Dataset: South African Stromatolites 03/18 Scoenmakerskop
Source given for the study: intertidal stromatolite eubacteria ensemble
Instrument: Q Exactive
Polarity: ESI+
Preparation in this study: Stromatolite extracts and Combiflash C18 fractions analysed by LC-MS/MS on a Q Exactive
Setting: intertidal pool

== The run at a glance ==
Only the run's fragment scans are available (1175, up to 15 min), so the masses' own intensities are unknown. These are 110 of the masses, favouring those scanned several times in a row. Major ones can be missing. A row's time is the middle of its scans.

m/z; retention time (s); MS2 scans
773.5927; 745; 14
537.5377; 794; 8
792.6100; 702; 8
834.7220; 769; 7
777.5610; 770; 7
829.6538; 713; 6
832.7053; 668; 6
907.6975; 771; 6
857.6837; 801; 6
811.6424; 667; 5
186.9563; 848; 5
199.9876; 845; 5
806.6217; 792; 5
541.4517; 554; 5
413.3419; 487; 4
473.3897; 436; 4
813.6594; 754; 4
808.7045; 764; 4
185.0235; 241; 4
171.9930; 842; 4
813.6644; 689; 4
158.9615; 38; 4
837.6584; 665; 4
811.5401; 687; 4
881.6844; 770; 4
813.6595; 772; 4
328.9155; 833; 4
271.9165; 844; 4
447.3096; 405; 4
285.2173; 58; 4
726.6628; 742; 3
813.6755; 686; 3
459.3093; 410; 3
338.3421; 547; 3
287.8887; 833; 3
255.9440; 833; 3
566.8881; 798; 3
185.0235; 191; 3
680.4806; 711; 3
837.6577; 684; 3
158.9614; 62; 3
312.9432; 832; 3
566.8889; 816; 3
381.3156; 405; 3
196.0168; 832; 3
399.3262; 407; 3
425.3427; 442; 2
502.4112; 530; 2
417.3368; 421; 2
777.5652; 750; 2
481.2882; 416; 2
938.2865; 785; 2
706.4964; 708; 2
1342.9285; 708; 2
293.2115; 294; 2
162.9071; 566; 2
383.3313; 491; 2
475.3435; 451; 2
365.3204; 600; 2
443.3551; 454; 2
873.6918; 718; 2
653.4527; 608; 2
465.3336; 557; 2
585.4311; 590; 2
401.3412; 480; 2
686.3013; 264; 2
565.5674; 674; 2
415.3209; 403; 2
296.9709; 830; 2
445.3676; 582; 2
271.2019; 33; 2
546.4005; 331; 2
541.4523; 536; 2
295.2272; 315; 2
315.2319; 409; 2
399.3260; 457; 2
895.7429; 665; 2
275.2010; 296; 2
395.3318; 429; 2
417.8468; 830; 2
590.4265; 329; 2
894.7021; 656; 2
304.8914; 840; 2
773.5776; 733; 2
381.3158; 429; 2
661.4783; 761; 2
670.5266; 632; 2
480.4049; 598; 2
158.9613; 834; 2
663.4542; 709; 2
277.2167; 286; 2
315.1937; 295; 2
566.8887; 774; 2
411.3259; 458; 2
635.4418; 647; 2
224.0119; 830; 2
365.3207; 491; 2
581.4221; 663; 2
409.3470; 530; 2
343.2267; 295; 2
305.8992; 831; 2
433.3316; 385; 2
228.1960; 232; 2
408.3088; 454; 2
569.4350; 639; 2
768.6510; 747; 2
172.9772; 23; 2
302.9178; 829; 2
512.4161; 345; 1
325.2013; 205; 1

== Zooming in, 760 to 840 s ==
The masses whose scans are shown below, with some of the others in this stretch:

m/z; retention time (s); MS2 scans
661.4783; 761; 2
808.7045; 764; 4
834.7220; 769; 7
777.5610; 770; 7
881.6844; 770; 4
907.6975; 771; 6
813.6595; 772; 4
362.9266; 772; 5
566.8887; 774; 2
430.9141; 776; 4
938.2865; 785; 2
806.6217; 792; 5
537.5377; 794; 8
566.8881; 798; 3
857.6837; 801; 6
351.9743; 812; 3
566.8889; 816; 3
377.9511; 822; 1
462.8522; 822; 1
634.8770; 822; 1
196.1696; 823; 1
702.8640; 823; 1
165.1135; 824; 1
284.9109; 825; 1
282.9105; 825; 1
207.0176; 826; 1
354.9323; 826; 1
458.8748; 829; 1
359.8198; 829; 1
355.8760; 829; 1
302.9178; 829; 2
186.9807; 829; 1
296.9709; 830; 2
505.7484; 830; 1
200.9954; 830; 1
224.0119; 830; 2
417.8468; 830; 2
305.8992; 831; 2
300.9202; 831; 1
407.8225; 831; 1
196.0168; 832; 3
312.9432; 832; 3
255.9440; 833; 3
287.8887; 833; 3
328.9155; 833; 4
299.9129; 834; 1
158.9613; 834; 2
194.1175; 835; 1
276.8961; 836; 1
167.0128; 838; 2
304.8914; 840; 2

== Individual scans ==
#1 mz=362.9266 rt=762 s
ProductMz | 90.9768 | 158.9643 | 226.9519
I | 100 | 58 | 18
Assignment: Likely salt cluster ion.

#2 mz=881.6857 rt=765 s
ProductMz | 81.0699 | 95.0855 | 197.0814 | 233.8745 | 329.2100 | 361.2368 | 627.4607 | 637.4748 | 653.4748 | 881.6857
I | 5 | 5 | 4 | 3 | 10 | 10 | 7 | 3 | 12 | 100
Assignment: Tentative composition C53H94NaO8+.
Fragment ions: 81.0699 = C6H9+; 95.0855 = C7H11+; 197.0814 = C10H13O4+; 329.2100 = C19H30NaO3+; 361.2368 = C22H33O4+; 653.4748 = C39H66NaO6+; 881.6857 = precursor

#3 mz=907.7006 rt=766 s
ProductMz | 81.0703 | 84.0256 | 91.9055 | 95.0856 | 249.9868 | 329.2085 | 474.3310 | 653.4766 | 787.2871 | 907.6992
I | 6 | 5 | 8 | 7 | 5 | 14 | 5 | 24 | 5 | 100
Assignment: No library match. Formula: undetermined. Low-mass fragments fit 95.0856 C7H11+, 81.0703 C6H9+.

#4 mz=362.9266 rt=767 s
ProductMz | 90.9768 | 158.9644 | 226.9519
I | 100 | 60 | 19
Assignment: Likely salt cluster ion.

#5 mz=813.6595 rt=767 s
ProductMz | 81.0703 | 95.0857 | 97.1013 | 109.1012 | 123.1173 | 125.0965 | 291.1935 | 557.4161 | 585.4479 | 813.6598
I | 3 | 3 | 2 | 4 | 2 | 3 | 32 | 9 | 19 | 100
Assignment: Tentative composition C49H90NaO7+.
Fragment ions: 81.0703 = C6H9+; 95.0857 = C7H11+; 97.1013 = C7H13+; 109.1012 = C8H13+; 123.1173 = C9H15+; 125.0965 = C8H13O+; 291.1935 = C16H28NaO3+; 585.4479 = C35H62NaO5+; 813.6598 = precursor

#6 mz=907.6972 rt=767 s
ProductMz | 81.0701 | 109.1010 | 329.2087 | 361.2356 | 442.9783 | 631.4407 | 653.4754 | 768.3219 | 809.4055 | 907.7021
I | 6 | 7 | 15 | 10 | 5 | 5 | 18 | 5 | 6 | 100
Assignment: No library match. Formula: undetermined. Low-mass fragments fit 109.1010 C8H13+, 81.0701 C6H9+.

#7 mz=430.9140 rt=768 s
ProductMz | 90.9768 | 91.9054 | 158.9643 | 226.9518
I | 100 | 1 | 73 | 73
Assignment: Likely salt cluster ion.

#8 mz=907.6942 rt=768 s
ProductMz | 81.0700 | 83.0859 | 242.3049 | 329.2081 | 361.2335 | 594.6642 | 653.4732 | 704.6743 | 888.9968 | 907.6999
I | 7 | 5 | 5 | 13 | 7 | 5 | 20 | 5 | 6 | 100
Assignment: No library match. Formula: undetermined. Low-mass fragments fit 83.0859 C6H11+, 81.0700 C6H9+.

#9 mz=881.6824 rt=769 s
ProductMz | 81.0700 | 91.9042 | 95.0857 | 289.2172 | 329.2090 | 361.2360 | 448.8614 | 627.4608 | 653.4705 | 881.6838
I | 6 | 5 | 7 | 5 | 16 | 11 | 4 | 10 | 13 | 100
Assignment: Tentative composition C53H94NaO8+.
Fragment ions: 81.0700 = C6H9+; 95.0857 = C7H11+; 289.2172 = C19H29O2+; 329.2090 = C19H30NaO3+; 361.2360 = C20H34NaO4+; 881.6838 = precursor

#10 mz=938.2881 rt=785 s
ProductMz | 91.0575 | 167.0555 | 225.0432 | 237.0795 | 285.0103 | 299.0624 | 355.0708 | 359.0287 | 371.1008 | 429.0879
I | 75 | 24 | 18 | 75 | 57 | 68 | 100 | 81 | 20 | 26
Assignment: Likely siloxane background ion.

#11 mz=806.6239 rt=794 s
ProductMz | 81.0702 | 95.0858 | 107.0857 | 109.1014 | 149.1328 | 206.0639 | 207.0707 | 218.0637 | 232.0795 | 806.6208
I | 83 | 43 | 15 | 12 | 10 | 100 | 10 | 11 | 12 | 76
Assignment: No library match. Formula: undetermined. Low-mass fragments fit 149.1328 C11H17+, 109.1014 C8H13+, 107.0857 C8H11+, 95.0858 C7H11+, 81.0702 C6H9+.

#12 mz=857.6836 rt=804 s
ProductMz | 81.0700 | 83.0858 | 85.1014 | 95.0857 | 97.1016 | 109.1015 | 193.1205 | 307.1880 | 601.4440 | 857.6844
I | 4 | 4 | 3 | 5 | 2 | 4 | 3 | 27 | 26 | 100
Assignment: Likely formula C51H94O8 ([M+Na]+, ion C51H94NaO8+).
Fragment ions: 81.0700 = C6H9+; 83.0858 = C6H11+; 85.1014 = C6H13+; 95.0857 = C7H11+; 97.1016 = C7H13+; 109.1015 = C8H13+; 193.1205 = C10H18NaO2+; 307.1880 = C16H28NaO4+; 601.4440 = C35H62NaO6+; 857.6844 = precursor

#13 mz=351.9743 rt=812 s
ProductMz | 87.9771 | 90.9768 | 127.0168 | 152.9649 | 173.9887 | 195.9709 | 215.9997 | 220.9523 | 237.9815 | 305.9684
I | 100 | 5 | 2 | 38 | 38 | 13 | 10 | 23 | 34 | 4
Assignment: Likely inorganic or metal-containing ion.

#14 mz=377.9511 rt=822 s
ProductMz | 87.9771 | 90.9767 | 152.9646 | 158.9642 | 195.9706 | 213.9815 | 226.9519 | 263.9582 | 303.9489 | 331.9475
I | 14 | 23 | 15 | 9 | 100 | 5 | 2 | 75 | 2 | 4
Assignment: Likely inorganic or metal-containing ion.

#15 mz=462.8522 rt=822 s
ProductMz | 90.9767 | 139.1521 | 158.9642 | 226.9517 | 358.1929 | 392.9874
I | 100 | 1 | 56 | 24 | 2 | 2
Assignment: Probably not a sample metabolite as such: salt cluster ion, C4H8O10Cl2Na6K+.

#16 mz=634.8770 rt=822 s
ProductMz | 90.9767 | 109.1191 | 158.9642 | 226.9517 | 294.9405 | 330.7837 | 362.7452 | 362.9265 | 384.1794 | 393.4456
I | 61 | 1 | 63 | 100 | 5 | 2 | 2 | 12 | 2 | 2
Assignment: Likely salt cluster ion.

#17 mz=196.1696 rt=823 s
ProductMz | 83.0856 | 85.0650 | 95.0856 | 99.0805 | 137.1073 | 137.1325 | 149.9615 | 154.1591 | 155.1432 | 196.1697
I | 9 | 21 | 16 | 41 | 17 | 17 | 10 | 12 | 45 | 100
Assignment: The ion is C12H22NO+.
Fragment ions: 83.0856 = C6H11+; 85.0650 = C5H9O+; 95.0856 = C7H11+; 99.0805 = C6H11O+; 137.1325 = C10H17+; 154.1591 = C10H20N+; 155.1432 = C10H19O+; 196.1697 = precursor

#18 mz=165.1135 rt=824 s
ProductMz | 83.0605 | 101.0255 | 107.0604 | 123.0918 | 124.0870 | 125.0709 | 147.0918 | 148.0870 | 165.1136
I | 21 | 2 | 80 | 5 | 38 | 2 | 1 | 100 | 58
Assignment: The ion is C8H13N4+.
Fragment ions: 83.0605 = C4H7N2+; 107.0604 = C6H7N2+; 123.0918 = C7H11N2+; 124.0870 = C6H10N3+; 148.0870 = C8H10N3+; 165.1136 = precursor

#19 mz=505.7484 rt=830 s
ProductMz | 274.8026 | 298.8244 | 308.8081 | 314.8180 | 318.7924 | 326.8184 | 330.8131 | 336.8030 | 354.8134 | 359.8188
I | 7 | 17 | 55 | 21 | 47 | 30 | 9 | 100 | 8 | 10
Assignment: Likely inorganic or metal-containing ion.

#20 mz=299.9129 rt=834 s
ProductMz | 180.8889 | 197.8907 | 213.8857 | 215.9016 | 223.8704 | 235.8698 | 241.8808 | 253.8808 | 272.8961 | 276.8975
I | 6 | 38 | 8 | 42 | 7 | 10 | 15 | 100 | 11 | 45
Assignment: Likely inorganic or metal-containing ion.

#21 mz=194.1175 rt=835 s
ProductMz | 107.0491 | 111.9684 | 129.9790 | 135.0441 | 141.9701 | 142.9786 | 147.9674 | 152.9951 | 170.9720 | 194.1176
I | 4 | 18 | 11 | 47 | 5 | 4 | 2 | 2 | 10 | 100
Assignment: Tentative composition C11H16NO2+. This spectrum alone may not be enough to confirm it.
Fragment ions: 107.0491 = C7H7O+; 135.0441 = C8H7O2+; 194.1176 = precursor

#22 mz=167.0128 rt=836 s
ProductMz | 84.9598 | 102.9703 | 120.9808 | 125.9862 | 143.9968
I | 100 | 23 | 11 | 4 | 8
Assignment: Likely inorganic or metal-containing ion.

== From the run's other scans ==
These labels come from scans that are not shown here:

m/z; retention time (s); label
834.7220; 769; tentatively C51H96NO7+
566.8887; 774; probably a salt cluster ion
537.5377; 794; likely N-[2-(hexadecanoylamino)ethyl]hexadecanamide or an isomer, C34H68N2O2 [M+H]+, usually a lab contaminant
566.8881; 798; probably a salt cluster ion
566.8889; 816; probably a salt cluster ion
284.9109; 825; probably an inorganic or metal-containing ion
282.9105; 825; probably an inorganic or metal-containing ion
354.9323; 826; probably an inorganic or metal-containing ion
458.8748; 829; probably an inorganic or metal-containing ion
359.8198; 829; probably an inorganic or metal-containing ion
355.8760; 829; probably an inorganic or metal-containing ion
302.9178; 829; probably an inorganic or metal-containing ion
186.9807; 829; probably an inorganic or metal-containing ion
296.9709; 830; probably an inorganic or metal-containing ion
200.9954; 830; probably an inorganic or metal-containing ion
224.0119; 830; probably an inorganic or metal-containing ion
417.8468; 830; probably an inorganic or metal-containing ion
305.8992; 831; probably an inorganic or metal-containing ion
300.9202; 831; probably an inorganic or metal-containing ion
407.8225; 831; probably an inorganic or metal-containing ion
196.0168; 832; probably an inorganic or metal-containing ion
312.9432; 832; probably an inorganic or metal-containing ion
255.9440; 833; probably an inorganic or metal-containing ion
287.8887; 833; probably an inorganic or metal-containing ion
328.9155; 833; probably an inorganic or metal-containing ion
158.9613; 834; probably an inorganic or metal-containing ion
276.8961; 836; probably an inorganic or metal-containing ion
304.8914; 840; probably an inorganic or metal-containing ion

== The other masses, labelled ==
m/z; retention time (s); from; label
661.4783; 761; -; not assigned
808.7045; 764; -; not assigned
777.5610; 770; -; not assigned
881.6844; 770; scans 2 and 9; tentatively C53H94NaO8+
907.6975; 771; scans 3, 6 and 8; not assigned
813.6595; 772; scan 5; tentatively C49H90NaO7+
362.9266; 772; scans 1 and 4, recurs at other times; probably a salt cluster ion (perhaps background, or a peak's tail)
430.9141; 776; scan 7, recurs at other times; probably a salt cluster ion (perhaps background, or a peak's tail)
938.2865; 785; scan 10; probably a siloxane background ion
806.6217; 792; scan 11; not assigned
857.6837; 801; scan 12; probably C51H94O8 [M+Na]+
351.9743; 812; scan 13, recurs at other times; probably an inorganic or metal-containing ion (perhaps background, or a peak's tail)
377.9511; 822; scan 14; probably an inorganic or metal-containing ion
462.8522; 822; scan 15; probably a salt cluster ion
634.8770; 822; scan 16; probably a salt cluster ion
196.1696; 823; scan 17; C12H22NO+
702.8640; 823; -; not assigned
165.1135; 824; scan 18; C8H13N4+
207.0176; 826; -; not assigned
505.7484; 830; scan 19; probably an inorganic or metal-containing ion
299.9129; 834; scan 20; probably an inorganic or metal-containing ion
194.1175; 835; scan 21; tentatively C11H16NO2+
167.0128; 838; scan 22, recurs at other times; probably an inorganic or metal-containing ion (perhaps background, or a peak's tail)